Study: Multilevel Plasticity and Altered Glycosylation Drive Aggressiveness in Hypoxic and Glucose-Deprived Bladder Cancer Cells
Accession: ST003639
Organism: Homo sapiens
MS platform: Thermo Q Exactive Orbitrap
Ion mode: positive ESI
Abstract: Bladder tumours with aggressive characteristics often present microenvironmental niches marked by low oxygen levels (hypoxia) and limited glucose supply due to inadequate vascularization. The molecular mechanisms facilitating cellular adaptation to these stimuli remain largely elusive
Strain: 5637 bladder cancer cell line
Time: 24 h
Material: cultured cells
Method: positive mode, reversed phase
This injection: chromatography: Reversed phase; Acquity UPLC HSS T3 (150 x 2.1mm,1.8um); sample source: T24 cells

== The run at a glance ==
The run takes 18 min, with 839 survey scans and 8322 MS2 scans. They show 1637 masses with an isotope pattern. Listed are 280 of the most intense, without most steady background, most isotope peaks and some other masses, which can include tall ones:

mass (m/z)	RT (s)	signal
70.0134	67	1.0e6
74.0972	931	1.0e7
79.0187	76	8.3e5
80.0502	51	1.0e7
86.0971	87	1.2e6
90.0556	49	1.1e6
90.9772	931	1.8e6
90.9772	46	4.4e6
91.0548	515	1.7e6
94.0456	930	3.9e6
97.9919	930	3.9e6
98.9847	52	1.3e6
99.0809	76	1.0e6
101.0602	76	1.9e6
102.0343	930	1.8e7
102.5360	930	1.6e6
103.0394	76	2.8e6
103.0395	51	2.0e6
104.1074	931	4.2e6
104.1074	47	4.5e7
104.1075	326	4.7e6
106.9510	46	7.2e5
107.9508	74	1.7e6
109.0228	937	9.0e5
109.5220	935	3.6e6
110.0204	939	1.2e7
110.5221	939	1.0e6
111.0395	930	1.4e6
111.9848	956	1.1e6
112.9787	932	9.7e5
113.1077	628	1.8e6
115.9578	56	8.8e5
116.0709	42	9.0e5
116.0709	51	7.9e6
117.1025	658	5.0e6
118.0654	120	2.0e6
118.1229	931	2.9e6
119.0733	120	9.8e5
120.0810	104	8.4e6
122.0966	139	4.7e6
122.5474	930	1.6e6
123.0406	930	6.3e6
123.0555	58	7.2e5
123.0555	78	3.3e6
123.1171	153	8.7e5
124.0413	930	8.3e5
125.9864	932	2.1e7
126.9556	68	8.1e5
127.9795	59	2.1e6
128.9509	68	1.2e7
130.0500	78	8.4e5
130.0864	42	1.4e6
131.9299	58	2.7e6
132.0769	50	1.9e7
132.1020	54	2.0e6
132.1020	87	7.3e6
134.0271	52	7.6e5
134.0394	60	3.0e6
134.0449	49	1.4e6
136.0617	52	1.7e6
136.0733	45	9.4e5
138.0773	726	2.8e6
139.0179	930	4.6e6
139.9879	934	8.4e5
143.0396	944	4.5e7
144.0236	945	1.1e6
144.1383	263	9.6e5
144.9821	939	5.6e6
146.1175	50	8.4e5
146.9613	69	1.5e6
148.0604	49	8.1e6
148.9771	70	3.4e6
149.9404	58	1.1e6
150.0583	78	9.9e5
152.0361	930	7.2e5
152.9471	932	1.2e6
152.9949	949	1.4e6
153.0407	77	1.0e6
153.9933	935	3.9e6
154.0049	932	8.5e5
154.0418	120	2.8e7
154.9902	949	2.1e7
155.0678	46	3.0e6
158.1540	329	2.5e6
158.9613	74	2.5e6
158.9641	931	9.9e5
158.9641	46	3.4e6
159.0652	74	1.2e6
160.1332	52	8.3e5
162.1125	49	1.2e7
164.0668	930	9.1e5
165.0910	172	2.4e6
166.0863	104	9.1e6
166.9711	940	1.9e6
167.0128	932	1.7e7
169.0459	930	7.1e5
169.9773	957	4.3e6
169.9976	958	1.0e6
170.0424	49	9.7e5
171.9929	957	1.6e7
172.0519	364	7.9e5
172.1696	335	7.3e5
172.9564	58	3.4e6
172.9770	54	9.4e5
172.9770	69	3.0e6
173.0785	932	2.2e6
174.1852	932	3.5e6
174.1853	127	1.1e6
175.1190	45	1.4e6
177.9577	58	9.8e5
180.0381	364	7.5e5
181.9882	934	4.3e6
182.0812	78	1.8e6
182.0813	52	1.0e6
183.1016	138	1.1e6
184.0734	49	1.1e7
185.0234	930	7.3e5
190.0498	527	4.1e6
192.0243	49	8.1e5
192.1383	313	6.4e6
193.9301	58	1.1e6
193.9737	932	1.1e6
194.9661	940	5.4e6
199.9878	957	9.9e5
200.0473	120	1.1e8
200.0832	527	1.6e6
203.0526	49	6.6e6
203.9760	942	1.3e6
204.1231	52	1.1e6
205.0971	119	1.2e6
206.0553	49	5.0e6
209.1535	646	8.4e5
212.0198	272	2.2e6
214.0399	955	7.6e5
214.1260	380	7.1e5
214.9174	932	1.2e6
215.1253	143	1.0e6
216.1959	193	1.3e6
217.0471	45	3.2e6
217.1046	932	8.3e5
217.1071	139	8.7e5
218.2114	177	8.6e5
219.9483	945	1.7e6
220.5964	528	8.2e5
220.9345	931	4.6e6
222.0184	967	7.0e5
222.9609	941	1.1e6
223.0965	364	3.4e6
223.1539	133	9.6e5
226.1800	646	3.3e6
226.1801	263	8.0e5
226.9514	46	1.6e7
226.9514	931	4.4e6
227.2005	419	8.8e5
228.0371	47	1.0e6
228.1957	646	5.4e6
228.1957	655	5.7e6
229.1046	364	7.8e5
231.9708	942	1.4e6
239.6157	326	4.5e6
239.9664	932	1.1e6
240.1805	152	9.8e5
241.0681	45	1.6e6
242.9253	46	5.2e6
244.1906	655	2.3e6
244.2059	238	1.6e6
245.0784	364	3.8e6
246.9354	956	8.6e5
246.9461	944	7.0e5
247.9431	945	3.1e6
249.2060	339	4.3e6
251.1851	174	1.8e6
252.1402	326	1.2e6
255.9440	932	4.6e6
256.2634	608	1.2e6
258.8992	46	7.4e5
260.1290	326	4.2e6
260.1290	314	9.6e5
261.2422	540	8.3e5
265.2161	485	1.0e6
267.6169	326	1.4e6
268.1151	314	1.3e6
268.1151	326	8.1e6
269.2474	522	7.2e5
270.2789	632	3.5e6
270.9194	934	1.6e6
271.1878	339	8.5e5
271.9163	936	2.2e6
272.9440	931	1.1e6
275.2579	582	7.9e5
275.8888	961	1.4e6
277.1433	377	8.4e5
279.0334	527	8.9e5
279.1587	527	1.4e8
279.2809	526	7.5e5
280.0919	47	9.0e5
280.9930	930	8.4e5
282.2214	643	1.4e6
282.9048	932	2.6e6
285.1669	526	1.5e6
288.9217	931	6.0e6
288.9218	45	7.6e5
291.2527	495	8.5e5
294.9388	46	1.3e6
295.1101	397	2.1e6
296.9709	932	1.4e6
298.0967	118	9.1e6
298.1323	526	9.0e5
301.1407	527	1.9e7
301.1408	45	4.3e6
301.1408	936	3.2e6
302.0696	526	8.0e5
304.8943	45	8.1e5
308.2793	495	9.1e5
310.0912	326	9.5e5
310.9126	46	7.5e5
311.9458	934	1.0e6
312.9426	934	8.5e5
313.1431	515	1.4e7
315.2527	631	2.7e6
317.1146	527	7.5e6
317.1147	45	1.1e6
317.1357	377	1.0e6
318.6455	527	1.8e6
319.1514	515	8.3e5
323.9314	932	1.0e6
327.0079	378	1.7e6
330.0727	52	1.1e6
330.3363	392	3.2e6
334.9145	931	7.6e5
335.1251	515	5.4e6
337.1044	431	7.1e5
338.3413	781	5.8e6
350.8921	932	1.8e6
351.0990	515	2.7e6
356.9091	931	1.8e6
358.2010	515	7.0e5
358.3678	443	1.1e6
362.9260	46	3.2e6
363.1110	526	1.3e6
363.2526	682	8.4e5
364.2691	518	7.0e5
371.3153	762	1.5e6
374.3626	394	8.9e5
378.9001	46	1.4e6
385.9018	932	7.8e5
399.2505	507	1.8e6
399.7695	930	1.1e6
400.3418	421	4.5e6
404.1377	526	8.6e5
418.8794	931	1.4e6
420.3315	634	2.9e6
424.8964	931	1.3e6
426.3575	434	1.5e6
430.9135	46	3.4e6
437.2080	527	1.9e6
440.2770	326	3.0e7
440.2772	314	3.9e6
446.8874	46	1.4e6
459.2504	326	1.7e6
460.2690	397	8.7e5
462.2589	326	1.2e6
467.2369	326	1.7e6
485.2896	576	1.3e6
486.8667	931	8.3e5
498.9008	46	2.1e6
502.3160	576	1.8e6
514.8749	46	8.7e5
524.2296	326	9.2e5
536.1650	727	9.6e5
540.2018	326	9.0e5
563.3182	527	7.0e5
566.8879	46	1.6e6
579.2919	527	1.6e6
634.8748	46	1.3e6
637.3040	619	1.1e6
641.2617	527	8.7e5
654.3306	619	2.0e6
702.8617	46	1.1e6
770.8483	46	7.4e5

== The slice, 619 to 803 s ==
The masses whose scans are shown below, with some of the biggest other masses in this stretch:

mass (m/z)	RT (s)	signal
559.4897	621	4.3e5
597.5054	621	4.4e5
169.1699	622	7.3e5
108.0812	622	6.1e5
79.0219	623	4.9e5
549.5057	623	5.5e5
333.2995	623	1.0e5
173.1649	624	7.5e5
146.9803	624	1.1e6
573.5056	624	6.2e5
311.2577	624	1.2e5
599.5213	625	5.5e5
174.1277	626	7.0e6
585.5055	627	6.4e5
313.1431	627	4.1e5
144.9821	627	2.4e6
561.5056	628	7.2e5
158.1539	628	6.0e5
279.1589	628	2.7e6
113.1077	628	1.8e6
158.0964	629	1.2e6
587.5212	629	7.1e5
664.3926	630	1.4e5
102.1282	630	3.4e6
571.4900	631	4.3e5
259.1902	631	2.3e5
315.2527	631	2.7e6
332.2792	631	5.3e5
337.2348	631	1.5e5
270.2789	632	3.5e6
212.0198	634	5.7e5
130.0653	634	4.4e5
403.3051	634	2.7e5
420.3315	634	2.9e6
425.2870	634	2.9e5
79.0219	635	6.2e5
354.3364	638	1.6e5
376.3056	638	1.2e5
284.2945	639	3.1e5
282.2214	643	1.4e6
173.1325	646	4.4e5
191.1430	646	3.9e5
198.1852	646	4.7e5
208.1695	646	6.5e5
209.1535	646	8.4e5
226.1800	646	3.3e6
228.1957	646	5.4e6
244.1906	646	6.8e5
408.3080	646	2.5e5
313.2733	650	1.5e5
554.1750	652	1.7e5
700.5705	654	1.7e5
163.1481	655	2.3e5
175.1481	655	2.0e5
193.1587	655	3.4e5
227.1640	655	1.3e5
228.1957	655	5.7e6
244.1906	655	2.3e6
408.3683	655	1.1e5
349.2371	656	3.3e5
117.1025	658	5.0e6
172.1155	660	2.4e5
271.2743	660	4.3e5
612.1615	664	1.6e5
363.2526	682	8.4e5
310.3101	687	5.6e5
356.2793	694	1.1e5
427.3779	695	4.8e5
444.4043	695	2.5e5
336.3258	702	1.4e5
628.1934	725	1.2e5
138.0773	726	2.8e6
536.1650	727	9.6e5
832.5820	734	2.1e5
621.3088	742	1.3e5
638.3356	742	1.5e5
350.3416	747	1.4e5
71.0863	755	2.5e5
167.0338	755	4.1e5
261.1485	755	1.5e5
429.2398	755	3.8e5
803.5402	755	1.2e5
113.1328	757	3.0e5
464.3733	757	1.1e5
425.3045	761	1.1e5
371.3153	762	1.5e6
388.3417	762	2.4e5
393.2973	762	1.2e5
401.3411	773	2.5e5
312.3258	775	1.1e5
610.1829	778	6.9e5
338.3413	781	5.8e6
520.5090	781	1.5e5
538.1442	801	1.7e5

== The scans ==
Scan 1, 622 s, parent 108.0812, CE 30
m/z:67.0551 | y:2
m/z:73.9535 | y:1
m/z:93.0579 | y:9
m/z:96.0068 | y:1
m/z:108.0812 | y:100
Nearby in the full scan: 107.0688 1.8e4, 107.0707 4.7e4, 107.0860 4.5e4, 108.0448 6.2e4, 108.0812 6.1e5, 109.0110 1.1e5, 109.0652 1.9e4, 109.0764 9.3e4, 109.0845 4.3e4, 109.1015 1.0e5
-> Tentatively 3,5-Dimethylpyridine, Cc1cncc(C)c1 (C7H9N, [M+H]+).
Peak assignments: 67.0551 C5H7+; 93.0579 C6H7N+•; 108.0812 precursor
Ranked candidates for C7H9N [M+H]+: 3,5-Dimethylpyridine, Cc1cncc(C)c1 0.51; 2,4-Lutidine, Cc1ccnc(C)c1 0.06; N-Methylaniline, CNc1ccccc1 0.04; not listed 0.39

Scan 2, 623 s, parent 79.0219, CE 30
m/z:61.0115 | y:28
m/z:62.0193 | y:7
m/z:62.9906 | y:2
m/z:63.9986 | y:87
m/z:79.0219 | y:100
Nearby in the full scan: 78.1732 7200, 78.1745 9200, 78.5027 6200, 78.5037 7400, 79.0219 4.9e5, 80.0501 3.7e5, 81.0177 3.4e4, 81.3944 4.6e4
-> Best ion formula, uncertain: C2H7OS+.
Peak assignments: 61.0115 C2H5S+; 79.0219 precursor
Ranked candidates for C2H6OS [M+H]+: Dimethyl sulfoxide, C[S+](C)[O-] 0.41; 2-Mercaptoethanol, OCCS 0.04; not listed 0.55

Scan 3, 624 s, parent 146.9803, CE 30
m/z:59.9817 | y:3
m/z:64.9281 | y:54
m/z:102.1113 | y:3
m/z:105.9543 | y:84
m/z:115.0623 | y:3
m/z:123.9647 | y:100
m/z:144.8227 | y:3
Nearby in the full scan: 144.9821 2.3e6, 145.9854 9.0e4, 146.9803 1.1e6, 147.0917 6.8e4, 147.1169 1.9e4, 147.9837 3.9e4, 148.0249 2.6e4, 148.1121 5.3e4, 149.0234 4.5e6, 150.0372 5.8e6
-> Reads as inorganic or metal-containing ion.

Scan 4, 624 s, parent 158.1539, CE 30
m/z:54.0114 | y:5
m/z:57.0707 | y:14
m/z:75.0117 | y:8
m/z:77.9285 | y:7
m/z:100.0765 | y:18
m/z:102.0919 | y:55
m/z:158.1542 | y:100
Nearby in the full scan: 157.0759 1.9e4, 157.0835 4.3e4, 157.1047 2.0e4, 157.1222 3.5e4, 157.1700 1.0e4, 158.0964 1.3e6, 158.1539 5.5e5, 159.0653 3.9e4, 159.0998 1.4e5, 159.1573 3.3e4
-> C9H20NO+; most likely C9H19NO as [M+H]+. No structure assigned. The spectrum may be mixed.
Peak assignments: 57.0707 C4H9+; 100.0765 C5H10NO+; 102.0919 C5H12NO+; 158.1542 precursor
Ranked candidates for C9H19NO [M+H]+: N,N-dibutylformamide, CCCCN(C=O)CCCC 0.08; N-heptylacetamide, CCCCCCCNC(C)=O 0.05; 3-methyl-N-propylpentanamide, CCCNC(=O)CC(C)CC 0.05; not listed 0.82

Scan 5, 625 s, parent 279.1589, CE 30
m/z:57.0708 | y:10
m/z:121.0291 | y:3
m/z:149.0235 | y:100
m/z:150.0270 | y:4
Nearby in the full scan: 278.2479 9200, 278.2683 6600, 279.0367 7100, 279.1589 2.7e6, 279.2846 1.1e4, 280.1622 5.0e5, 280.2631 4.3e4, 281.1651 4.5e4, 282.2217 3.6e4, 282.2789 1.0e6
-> Tentatively Dibutyl phthalate, CCCCOC(=O)c1ccccc1C(=O)OCCCC or a related isomer (C16H22O4, [M+H]+). Class: Benzene and substituted derivatives.
Peak assignments: 57.0708 C4H9+; 149.0235 C8H5O3+

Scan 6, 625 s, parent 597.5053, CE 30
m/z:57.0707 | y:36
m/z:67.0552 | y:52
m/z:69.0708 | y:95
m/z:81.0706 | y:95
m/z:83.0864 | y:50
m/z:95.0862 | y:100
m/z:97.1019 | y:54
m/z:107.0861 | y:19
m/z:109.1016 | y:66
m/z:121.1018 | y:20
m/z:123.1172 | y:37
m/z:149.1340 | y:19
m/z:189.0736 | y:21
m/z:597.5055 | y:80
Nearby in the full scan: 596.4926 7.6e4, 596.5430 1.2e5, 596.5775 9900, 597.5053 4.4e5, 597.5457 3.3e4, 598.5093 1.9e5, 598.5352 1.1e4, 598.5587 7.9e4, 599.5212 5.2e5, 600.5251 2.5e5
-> Small ions: 149.1340 C11H17+, 123.1172 C9H15+, 121.1018 C9H13+, 109.1016 C8H13+, 107.0861 C8H11+, 97.1019 C7H13+, 95.0862 C7H11+, 83.0864 C6H11+, 81.0706 C6H9+, 69.0708 C5H9+, 67.0552 C5H7+, 57.0707 C4H9+.

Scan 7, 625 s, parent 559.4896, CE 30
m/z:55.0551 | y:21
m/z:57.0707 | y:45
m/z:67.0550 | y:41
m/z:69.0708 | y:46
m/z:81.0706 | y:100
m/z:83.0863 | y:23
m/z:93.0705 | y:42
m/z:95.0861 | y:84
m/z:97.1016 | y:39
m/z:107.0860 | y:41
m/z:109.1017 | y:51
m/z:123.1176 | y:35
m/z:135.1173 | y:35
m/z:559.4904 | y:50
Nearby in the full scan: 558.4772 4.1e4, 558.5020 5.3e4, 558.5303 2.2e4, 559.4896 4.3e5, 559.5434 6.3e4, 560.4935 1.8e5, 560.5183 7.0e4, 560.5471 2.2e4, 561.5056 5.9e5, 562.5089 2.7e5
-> Small ions: 135.1173 C10H15+, 123.1176 C9H15+, 109.1017 C8H13+, 107.0860 C8H11+, 97.1016 C7H13+, 95.0861 C7H11+, 93.0705 C7H9+, 83.0863 C6H11+, 81.0706 C6H9+, 69.0708 C5H9+, 67.0550 C5H7+, 57.0707 C4H9+, 55.0551 C4H7+.

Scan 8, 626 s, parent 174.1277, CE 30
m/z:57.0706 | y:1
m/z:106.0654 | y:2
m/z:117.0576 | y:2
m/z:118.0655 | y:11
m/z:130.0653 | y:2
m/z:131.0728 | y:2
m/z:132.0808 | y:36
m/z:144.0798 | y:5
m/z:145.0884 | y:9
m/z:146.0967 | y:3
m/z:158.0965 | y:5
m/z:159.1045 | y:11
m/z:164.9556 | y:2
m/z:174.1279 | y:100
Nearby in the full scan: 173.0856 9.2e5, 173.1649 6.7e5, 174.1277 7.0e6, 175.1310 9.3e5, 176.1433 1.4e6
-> [M+H]+ of C12H15N, probably 2,2,4-Trimethyl-1,2-dihydroquinoline, CC1=CC(C)(C)Nc2ccccc21. Class: Quinolines and derivatives.
Peak assignments: 106.0654 C7H8N+; 118.0655 C8H8N+; 130.0653 C9H8N+; 132.0808 C9H10N+; 145.0884 C10H11N+•; 146.0967 C10H12N+; 158.0965 C11H12N+; 159.1045 C11H13N+•; 174.1279 precursor
Ranked candidates for C12H15N [M+H]+: 2,2,4-Trimethyl-1,2-dihydroquinoline, CC1=CC(C)(C)Nc2ccccc21 0.87; not listed 0.13

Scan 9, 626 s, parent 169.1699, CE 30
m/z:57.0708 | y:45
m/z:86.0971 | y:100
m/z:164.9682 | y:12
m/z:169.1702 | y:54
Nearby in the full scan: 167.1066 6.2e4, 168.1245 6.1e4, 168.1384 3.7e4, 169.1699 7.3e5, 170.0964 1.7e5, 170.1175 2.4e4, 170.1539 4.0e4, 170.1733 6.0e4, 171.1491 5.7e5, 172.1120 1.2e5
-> C10H21N2+; most likely C10H20N2 as [M+H]+. No structure assigned. Class: Organonitrogen compounds.
Peak assignments: 57.0708 C4H9+; 86.0971 C5H12N+; 169.1702 precursor

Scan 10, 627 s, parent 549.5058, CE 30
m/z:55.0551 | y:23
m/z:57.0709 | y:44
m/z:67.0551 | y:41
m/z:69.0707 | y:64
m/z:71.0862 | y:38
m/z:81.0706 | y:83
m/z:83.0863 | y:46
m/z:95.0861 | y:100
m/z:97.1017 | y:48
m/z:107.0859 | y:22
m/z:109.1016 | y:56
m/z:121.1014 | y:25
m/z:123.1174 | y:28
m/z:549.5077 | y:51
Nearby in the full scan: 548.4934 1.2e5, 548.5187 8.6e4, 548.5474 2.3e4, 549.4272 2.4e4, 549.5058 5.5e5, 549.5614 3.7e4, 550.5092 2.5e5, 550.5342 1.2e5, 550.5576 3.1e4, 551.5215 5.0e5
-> Candidate ion formulas, none certain: C36H69OS+ 0.67. If C36H69OS+: fragments: 123.1174 C9H15+, 121.1014 C9H13+, 109.1016 C8H13+, 107.0859 C8H11+, 97.1017 C7H13+, 95.0861 C7H11+, 83.0863 C6H11+, 81.0706 C6H9+, 71.0862 C5H11+, 69.0707 C5H9+, 67.0551 C5H7+, 57.0709 C4H9+, 55.0551 C4H7+.

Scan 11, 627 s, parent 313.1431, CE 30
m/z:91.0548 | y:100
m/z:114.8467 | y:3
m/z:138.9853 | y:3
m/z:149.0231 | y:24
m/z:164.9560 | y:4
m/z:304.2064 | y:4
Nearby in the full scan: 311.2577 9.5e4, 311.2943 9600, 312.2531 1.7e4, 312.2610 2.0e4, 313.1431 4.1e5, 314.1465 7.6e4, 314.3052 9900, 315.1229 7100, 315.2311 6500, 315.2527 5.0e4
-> Tentatively Benzyl butyl phthalate, CCCCOC(=O)c1ccccc1C(=O)OCc1ccccc1 or a related isomer (C19H20O4, [M+H]+).
Peak assignments: 91.0548 C7H7+; 149.0231 C8H5O3+

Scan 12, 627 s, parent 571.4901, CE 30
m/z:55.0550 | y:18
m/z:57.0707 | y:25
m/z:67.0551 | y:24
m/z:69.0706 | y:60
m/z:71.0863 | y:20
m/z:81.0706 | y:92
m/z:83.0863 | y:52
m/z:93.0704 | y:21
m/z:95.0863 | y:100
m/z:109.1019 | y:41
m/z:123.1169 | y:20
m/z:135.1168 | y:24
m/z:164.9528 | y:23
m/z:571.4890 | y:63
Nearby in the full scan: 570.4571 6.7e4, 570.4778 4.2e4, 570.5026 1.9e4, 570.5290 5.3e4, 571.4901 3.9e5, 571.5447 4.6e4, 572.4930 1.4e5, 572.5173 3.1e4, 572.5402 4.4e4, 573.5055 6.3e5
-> Small ions: 135.1168 C10H15+, 123.1169 C9H15+, 109.1019 C8H13+, 95.0863 C7H11+, 93.0704 C7H9+, 83.0863 C6H11+, 81.0706 C6H9+, 71.0863 C5H11+, 69.0706 C5H9+, 67.0551 C5H7+, 57.0707 C4H9+, 55.0550 C4H7+.

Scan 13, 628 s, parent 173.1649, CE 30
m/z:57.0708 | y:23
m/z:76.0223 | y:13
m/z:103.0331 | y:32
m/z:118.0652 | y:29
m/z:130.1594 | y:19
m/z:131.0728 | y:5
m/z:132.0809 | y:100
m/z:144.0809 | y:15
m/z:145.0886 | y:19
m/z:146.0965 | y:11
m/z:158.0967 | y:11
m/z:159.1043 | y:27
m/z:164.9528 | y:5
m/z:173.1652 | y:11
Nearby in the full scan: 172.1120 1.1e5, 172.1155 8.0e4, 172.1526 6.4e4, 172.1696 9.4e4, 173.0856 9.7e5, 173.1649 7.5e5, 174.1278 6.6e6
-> Best ion formula, uncertain: C9H21N2O+. This spectrum alone may not be enough to confirm it. Much of the strong signal is not assigned to this ion. The spectrum may be mixed.

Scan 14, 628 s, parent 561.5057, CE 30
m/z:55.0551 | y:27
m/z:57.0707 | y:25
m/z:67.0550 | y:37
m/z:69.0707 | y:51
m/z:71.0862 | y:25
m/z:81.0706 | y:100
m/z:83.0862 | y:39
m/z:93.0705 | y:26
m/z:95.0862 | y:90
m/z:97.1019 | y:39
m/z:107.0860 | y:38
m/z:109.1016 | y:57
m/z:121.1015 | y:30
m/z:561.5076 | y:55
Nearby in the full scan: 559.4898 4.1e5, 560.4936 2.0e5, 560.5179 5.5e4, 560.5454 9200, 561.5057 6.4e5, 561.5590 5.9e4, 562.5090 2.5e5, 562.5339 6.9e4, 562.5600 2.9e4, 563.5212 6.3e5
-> Candidate ion formulas, none certain: C40H65O+ 0.45. Small ions: 121.1015 C9H13+, 109.1016 C8H13+, 107.0860 C8H11+, 97.1019 C7H13+, 95.0862 C7H11+, 93.0705 C7H9+, 83.0862 C6H11+, 81.0706 C6H9+, 71.0862 C5H11+, 69.0707 C5H9+, 67.0550 C5H7+, 57.0707 C4H9+, 55.0551 C4H7+.

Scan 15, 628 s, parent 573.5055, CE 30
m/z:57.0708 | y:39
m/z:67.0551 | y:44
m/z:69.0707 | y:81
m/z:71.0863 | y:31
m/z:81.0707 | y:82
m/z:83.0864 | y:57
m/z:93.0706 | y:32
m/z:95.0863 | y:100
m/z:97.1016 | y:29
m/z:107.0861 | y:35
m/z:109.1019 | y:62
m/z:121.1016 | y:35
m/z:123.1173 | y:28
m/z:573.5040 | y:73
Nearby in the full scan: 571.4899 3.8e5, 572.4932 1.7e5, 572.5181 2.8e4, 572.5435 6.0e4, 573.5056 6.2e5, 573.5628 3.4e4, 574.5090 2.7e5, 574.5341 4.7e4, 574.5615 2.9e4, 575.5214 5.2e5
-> Candidate ion formulas, none certain: C41H65O+ 0.42. Small ions: 123.1173 C9H15+, 121.1016 C9H13+, 109.1019 C8H13+, 107.0861 C8H11+, 97.1016 C7H13+, 95.0863 C7H11+, 93.0706 C7H9+, 83.0864 C6H11+, 81.0707 C6H9+, 71.0863 C5H11+, 69.0707 C5H9+, 67.0551 C5H7+, 57.0708 C4H9+.

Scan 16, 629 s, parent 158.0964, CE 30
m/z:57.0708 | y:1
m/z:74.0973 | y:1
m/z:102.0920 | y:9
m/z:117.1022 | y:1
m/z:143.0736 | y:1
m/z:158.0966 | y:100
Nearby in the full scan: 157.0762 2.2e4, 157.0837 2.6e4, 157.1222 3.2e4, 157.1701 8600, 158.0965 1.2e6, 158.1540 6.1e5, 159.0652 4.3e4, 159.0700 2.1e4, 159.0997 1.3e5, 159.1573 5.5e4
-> Best ion formula, uncertain: C11H12N+. A better scan would help confirm this.

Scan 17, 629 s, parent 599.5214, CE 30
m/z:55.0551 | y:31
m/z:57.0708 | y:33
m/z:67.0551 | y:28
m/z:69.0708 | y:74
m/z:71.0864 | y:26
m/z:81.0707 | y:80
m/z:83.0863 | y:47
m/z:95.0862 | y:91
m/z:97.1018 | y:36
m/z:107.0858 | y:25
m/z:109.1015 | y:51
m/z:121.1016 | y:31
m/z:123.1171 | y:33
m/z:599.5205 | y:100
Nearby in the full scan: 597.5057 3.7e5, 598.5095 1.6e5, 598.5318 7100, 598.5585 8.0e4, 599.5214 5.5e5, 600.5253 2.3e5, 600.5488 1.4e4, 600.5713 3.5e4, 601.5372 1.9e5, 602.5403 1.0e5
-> Candidate ion formulas, none certain: C36H71O6+ 0.49. Small ions: 123.1171 C9H15+, 121.1016 C9H13+, 109.1015 C8H13+, 107.0858 C8H11+, 97.1018 C7H13+, 95.0862 C7H11+, 83.0863 C6H11+, 81.0707 C6H9+, 71.0864 C5H11+, 69.0708 C5H9+, 67.0551 C5H7+, 57.0708 C4H9+, 55.0551 C4H7+.

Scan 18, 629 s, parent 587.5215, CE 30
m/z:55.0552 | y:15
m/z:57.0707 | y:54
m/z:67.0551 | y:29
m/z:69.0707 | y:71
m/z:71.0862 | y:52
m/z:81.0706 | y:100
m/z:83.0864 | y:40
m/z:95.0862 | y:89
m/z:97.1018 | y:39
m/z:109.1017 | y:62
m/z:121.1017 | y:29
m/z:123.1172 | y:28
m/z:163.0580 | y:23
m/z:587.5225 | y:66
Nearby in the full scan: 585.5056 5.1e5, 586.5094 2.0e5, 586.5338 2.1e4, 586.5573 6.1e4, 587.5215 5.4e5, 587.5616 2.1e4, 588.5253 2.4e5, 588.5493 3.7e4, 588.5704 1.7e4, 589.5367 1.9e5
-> Candidate ion formulas, none certain: C35H71O6+ 0.31; C42H67O+ 0.14; C39H71OS+ 0.08. Small ions: 123.1172 C9H15+, 121.1017 C9H13+, 109.1017 C8H13+, 97.1018 C7H13+, 95.0862 C7H11+, 83.0864 C6H11+, 81.0706 C6H9+, 71.0862 C5H11+, 69.0707 C5H9+, 67.0551 C5H7+, 57.0707 C4H9+, 55.0552 C4H7+.

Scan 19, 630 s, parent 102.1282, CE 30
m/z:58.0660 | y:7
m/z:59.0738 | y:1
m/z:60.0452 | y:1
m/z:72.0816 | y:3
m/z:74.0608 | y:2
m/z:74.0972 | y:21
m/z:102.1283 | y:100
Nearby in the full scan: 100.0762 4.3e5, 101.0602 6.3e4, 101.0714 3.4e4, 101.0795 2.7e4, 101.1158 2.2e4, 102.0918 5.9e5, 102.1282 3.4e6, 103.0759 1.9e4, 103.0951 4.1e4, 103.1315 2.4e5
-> [M+H]+ of C6H15N, probably Triethylamine, CCN(CC)CC.
Peak assignments: 58.0660 C3H8N+; 72.0816 C4H10N+; 74.0972 C4H12N+; 102.1283 precursor
Ranked candidates for C6H15N [M+H]+: Triethylamine, CCN(CC)CC 0.76; not listed 0.24

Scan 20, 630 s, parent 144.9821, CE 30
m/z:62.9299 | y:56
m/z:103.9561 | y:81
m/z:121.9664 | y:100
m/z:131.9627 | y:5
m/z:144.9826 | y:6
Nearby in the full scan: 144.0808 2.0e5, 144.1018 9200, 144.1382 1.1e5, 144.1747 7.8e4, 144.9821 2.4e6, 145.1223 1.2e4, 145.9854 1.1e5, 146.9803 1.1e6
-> Reads as inorganic or metal-containing ion.

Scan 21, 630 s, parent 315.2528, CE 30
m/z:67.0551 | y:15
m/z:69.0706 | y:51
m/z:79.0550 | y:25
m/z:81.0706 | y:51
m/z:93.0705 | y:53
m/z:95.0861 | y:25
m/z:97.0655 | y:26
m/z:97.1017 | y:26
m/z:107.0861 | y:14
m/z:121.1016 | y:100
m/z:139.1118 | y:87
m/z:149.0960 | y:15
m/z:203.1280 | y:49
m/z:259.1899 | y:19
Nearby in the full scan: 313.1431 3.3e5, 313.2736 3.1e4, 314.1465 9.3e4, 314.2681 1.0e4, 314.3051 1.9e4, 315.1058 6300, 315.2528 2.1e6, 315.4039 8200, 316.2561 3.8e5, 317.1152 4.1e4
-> Dibutyl sebacate, C18H34O4, [M+H]+, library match (level 2). SMILES C(CCCCCCCC(=O)OCCCC)C(=O)OCCCC.
Peak assignments: 67.0551 C5H7+; 69.0706 C5H9+; 79.0550 C6H7+; 81.0706 C6H9+; 93.0705 C7H9+; 95.0861 C7H11+; 97.0655 C6H9O+; 97.1017 C7H13+; 107.0861 C8H11+; 121.1016 C9H13+; 139.1118 C9H15O+; 149.0960 C10H13O+; 203.1280 C10H19O4+

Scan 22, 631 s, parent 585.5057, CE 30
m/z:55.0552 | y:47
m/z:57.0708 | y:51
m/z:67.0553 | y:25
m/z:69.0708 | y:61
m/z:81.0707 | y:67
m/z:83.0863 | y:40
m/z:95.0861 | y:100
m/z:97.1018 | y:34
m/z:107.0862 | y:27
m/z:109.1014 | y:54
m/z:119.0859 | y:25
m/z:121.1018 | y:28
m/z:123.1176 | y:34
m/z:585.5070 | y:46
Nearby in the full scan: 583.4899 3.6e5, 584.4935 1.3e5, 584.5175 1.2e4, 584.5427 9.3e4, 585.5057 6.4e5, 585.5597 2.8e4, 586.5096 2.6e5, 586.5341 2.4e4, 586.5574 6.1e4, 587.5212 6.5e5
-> Small ions: 123.1176 C9H15+, 121.1018 C9H13+, 119.0859 C9H11+, 109.1014 C8H13+, 107.0862 C8H11+, 97.1018 C7H13+, 95.0861 C7H11+, 83.0863 C6H11+, 81.0707 C6H9+, 69.0708 C5H9+, 67.0553 C5H7+, 57.0708 C4H9+, 55.0552 C4H7+.

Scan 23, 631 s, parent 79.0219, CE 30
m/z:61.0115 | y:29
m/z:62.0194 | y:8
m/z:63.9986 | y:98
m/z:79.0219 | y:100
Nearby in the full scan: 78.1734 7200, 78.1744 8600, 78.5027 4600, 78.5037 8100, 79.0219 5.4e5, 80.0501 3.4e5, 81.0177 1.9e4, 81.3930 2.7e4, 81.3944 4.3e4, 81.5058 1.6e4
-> Best ion formula, uncertain: C2H7OS+.
Peak assignments: 61.0115 C2H5S+; 79.0219 precursor
Ranked candidates for C2H6OS [M+H]+: Dimethyl sulfoxide, C[S+](C)[O-] 0.41; 2-Mercaptoethanol, OCCS 0.04; not listed 0.55

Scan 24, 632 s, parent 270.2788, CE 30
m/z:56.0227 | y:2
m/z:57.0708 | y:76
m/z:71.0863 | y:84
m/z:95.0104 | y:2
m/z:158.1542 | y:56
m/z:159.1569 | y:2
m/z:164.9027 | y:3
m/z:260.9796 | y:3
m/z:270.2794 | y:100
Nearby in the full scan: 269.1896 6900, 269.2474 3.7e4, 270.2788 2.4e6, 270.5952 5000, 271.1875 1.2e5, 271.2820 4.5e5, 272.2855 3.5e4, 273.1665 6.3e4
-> C17H36NO+; most likely C17H35NO as [M+H]+. No structure assigned.
Peak assignments: 57.0708 C4H9+; 71.0863 C5H11+; 158.1542 C9H20NO+; 270.2794 precursor
Ranked candidates for C17H35NO [M+H]+: N,N-bis(2-ethylhexyl)formamide, CCCCC(CC)CN(C=O)CC(CC)CCCC 0.28; N,N-dioctylformamide, CCCCCCCCN(C=O)CCCCCCCC 0.06; N-octylnonanamide, CCCCCCCCNC(=O)CCCCCCCC 0.04; not listed 0.62

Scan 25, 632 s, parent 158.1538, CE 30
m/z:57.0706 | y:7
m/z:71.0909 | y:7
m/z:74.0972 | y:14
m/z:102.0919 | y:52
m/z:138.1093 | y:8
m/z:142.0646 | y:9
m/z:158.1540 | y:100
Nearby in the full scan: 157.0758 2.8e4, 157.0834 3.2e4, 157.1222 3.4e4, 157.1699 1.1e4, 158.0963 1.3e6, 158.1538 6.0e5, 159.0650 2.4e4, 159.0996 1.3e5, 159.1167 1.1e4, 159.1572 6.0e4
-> C9H20NO+; most likely C9H19NO as [M+H]+. No structure assigned. The spectrum may be mixed.
Peak assignments: 57.0706 C4H9+; 74.0972 C4H12N+; 102.0919 C5H12NO+; 158.1540 precursor
Ranked candidates for C9H19NO [M+H]+: N,N-dibutylformamide, CCCCN(C=O)CCCC 0.12; not listed 0.88

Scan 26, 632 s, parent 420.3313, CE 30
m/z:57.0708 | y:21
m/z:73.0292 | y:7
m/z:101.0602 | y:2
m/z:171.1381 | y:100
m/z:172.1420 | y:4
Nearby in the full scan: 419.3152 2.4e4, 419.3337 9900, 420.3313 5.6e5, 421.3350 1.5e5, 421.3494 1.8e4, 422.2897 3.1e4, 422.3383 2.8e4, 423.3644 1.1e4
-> [M+NH4]+ of C22H42O6, probably Triethylene glycol bis(2-ethylhexanoate), CCCCC(CC)C(=O)OCCOCCOCCOC(=O)C(CC)CCCC.
Peak assignments: 57.0708 C4H9+ from *CCCC; 73.0292 C3H5O2+; 171.1381 C10H19O2+ from *CCOC(=O)C(CC)CCCC
Ranked candidates for C22H42O6 [M+NH4]+: Triethylene glycol bis(2-ethylhexanoate), CCCCC(CC)C(=O)OCCOCCOCCOC(=O)C(CC)CCCC 0.86; not listed 0.14

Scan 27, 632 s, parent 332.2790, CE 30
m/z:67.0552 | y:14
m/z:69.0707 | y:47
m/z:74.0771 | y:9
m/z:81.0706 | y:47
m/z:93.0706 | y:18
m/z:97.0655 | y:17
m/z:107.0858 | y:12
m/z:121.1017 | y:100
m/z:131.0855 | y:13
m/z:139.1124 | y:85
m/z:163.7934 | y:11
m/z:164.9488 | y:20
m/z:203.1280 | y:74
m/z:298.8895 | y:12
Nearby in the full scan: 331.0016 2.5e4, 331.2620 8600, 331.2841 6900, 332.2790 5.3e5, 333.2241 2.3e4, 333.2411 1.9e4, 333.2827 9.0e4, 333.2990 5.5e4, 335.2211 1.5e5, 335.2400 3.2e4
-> Elutes with scan 21, and the two masses fit one molecule, C18H34O4, as [M+H]+ there and [M+NH4]+ here. So this ion is probably C18H38NO4+.
Peak assignments: 67.0552 C5H7+; 69.0707 C5H9+; 81.0706 C6H9+; 93.0706 C7H9+; 97.0655 C6H9O+; 107.0858 C8H11+; 121.1017 C9H13+; 131.0855 C10H11+; 139.1124 C9H15O+; 203.1280 C10H19O4+

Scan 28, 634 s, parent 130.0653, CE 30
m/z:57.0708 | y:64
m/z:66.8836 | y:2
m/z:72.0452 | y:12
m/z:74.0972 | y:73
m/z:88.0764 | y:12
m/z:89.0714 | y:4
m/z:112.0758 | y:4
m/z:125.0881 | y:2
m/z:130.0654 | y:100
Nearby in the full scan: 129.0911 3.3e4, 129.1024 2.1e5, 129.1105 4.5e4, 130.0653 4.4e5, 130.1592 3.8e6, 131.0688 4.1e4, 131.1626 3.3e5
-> Small ions: 57.0708 C4H9+. The spectrum may be mixed.

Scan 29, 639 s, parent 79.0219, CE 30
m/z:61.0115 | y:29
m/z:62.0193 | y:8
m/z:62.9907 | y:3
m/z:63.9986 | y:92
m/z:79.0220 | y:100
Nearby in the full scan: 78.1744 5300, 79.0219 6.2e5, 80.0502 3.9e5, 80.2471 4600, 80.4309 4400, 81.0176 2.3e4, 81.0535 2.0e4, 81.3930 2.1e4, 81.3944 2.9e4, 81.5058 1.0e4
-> Best ion formula, uncertain: C2H7OS+.
Peak assignments: 61.0115 C2H5S+; 79.0220 precursor
Ranked candidates for C2H6OS [M+H]+: Dimethyl sulfoxide, C[S+](C)[O-] 0.41; 2-Mercaptoethanol, OCCS 0.04; not listed 0.55

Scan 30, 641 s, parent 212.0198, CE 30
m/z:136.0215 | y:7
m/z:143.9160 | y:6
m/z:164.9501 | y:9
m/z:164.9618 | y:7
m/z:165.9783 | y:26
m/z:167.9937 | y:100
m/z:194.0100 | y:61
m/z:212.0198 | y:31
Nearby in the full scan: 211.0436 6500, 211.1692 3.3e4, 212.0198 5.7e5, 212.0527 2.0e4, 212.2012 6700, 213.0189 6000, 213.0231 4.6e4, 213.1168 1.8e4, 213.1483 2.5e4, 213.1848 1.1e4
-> [M+H]+ of C9H9NOS2, probably 2-(1,3-benzothiazol-2-ylsulfanyl)ethanol, OCCSc1nc2ccccc2s1. Class: Benzothiazoles.
Peak assignments: 136.0215 C7H6NS+ from *c1nc2ccccc2s1; 165.9783 C7H4NS2+; 167.9937 C7H6NS2+; 194.0100 C9H8NS2+; 212.0198 precursor
Ranked candidates for C9H9NOS2 [M+H]+: 2-(1,3-benzothiazol-2-ylsulfanyl)ethanol, OCCSc1nc2ccccc2s1 0.71; not listed 0.29

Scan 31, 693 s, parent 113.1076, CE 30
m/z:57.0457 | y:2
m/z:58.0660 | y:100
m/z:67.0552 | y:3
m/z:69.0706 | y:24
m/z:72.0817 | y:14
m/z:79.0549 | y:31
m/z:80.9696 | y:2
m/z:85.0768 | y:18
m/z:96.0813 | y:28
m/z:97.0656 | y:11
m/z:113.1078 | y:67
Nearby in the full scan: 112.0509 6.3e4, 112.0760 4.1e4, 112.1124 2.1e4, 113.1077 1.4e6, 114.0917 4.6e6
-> C6H13N2+; most likely C6H12N2 as [M+H]+. No structure assigned.
Peak assignments: 58.0660 C3H8N+; 69.0706 C5H9+; 72.0817 C4H10N+; 85.0768 C4H9N2+; 96.0813 C6H10N+; 113.1078 precursor

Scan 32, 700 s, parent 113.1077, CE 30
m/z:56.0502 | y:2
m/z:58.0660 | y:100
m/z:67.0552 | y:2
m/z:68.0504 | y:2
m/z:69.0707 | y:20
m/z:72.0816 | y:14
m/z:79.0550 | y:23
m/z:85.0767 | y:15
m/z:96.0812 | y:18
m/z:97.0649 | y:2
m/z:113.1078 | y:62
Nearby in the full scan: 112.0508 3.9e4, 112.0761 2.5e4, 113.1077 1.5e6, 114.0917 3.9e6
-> C6H13N2+; most likely C6H12N2 as [M+H]+. No structure assigned.
Peak assignments: 58.0660 C3H8N+; 69.0707 C5H9+; 72.0816 C4H10N+; 85.0767 C4H9N2+; 96.0812 C6H10N+; 113.1078 precursor

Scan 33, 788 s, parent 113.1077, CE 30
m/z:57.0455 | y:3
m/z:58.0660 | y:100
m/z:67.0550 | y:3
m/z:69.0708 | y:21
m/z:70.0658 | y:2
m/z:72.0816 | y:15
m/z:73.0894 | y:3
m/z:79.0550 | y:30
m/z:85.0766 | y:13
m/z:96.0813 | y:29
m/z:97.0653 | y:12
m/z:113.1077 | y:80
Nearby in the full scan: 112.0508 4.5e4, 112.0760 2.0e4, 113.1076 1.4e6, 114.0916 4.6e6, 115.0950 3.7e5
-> C6H13N2+; most likely C6H12N2 as [M+H]+. No structure assigned.
Peak assignments: 58.0660 C3H8N+; 69.0708 C5H9+; 72.0816 C4H10N+; 85.0766 C4H9N2+; 96.0813 C6H10N+; 113.1077 precursor

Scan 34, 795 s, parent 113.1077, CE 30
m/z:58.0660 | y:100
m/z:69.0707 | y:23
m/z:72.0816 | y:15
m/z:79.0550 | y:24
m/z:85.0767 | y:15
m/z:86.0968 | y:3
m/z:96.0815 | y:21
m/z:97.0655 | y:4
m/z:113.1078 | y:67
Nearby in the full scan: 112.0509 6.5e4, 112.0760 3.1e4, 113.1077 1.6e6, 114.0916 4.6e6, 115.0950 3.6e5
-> C6H13N2+; most likely C6H12N2 as [M+H]+. No structure assigned.
Peak assignments: 58.0660 C3H8N+; 69.0707 C5H9+; 72.0816 C4H10N+; 85.0767 C4H9N2+; 96.0815 C6H10N+; 113.1078 precursor

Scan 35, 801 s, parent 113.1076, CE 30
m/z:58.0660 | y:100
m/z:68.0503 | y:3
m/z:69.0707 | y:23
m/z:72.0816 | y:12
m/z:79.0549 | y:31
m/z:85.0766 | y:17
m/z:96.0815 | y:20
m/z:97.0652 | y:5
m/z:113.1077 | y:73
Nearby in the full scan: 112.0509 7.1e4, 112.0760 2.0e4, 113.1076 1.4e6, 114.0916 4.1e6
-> C6H13N2+; most likely C6H12N2 as [M+H]+. No structure assigned.
Peak assignments: 58.0660 C3H8N+; 69.0707 C5H9+; 72.0816 C4H10N+; 85.0766 C4H9N2+; 96.0815 C6H10N+; 113.1077 precursor

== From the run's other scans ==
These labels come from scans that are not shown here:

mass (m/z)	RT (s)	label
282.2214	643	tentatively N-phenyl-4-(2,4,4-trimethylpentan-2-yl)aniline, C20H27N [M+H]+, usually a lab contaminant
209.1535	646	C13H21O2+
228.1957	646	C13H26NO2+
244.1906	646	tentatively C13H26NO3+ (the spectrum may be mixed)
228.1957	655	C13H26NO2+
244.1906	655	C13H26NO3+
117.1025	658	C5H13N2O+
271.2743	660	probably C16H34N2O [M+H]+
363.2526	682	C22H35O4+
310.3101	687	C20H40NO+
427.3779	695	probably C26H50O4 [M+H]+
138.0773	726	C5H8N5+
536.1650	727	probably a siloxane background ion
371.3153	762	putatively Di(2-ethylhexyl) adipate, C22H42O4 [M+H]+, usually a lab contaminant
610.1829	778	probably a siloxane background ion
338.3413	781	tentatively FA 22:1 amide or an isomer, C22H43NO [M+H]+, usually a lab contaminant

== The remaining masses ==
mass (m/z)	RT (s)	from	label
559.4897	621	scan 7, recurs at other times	unassigned (perhaps background, or a peak's tail)
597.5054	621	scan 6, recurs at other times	unassigned (perhaps background, or a peak's tail)
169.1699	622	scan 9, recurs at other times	probably C10H20N2 [M+H]+ (perhaps background, or a peak's tail)
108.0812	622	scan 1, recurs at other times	tentatively 3,5-Dimethylpyridine, C7H9N [M+H]+ (perhaps background, or a peak's tail)
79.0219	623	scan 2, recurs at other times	tentatively C2H7OS+ (perhaps background, or a peak's tail)
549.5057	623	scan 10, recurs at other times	unassigned (perhaps background, or a peak's tail)
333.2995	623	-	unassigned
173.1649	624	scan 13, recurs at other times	tentatively C9H21N2O+ (the spectrum may be mixed) (perhaps background, or a peak's tail)
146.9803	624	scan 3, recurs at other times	probably an inorganic or metal-containing ion (perhaps background, or a peak's tail)
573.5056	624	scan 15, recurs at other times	unassigned (perhaps background, or a peak's tail)
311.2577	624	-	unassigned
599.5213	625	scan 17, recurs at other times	unassigned (perhaps background, or a peak's tail)
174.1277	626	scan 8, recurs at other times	likely 2,2,4-Trimethyl-1,2-dihydroquinoline, C12H15N [M+H]+, usually a lab contaminant (perhaps background, or a peak's tail)
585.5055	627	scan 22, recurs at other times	unassigned (perhaps background, or a peak's tail)
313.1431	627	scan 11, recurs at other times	tentatively Benzyl butyl phthalate or an isomer, C19H20O4 [M+H]+, usually a lab contaminant (perhaps background, or a peak's tail)
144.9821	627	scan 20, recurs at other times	probably an inorganic or metal-containing ion (perhaps background, or a peak's tail)
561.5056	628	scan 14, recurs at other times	unassigned (perhaps background, or a peak's tail)
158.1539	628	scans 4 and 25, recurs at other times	probably C9H19NO [M+H]+ (the spectrum may be mixed) (perhaps background, or a peak's tail)
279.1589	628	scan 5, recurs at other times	tentatively Dibutyl phthalate or an isomer, C16H22O4 [M+H]+, usually a lab contaminant (perhaps background, or a peak's tail)
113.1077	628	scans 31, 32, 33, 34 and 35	probably C6H12N2 [M+H]+
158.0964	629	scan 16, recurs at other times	tentatively C11H12N+ (perhaps background, or a peak's tail)
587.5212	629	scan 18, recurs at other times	unassigned (perhaps background, or a peak's tail)
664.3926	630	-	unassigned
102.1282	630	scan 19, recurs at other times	likely Triethylamine, C6H15N [M+H]+, usually a lab contaminant (perhaps background, or a peak's tail)
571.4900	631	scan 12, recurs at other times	unassigned (perhaps background, or a peak's tail)
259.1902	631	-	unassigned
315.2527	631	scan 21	putatively Dibutyl sebacate, C18H34O4 [M+H]+, usually a lab contaminant
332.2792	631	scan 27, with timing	probably [M+NH4]+ of the molecule that gives 315.2527 (putatively Dibutyl sebacate), usually a lab contaminant
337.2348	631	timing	probably [M+Na]+ of the molecule that gives 315.2527 (putatively Dibutyl sebacate), usually a lab contaminant
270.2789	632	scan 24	probably C17H35NO [M+H]+
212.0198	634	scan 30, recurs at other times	likely 2-(1,3-benzothiazol-2-ylsulfanyl)ethanol, C9H9NOS2 [M+H]+, usually a lab contaminant (perhaps background, or a peak's tail)
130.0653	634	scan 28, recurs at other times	unassigned (perhaps background, or a peak's tail)
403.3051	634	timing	probably [M+H]+ of the molecule that gives 420.3315 (likely Triethylene glycol bis(2-ethylhexanoate)), usually a lab contaminant
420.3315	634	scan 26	likely Triethylene glycol bis(2-ethylhexanoate), C22H42O6 [M+NH4]+, usually a lab contaminant
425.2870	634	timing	probably [M+Na]+ of the molecule that gives 420.3315 (likely Triethylene glycol bis(2-ethylhexanoate)), usually a lab contaminant
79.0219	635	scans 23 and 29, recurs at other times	tentatively C2H7OS+ (perhaps background, or a peak's tail)
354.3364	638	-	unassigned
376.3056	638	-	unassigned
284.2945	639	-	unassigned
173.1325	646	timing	probably [M+H-2H2O]+ of the molecule that gives 209.1535 (C13H20O2)
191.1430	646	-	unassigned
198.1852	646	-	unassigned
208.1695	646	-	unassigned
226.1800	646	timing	probably [M+NH4]+ of the molecule that gives 209.1535 (C13H20O2)
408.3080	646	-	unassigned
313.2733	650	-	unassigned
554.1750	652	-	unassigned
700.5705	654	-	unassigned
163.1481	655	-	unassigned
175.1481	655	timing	probably [M+H-2H2O]+ of the molecule that gives 228.1957 (C13H22O2)
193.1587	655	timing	probably [M+H-H2O]+ of the molecule that gives 228.1957 (C13H22O2)
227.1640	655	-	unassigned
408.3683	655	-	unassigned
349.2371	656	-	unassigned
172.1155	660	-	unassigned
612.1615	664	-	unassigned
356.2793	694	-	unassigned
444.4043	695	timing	probably [M+NH4]+ of the molecule that gives 427.3779 (C26H50O4)
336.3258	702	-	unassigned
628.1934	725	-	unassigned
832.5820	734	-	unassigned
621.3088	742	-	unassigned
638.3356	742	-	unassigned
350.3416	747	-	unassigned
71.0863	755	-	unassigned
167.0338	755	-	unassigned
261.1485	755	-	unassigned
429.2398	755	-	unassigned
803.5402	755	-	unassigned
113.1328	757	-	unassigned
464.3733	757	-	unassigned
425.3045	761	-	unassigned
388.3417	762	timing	probably [M+NH4]+ of the molecule that gives 371.3153 (putatively Di(2-ethylhexyl) adipate), usually a lab contaminant
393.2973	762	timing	probably [M+Na]+ of the molecule that gives 371.3153 (putatively Di(2-ethylhexyl) adipate), usually a lab contaminant
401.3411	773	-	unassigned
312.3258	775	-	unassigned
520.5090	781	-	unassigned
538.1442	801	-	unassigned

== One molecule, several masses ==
- At 631 s, 3 masses probably come from one molecule, putatively Dibutyl sebacate (C18H34O4), usually a lab contaminant: 315.2527 [M+H]+, 337.2348 [M+Na]+ and 332.2792 [M+NH4]+.
- At 634 s, 3 masses probably come from one molecule, likely Triethylene glycol bis(2-ethylhexanoate) (C22H42O6), usually a lab contaminant: 420.3315 [M+NH4]+, 403.3051 [M+H]+ and 425.2870 [M+Na]+.
- At 646 s, 3 masses probably come from one molecule, C13H20O2: 209.1535 [M+H]+, 226.1800 [M+NH4]+ and 173.1325 [M+H-2H2O]+.
- At 655 s, 3 masses probably come from one molecule, C13H22O2: 228.1957 [M+NH4]+, 193.1587 [M+H-H2O]+ and 175.1481 [M+H-2H2O]+.
- At 695 s, 2 masses probably come from one molecule, C26H50O4: 427.3779 [M+H]+ and 444.4043 [M+NH4]+.
- At 762 s, 3 masses probably come from one molecule, putatively Di(2-ethylhexyl) adipate (C22H42O4), usually a lab contaminant: 371.3153 [M+H]+, 393.2973 [M+Na]+ and 388.3417 [M+NH4]+.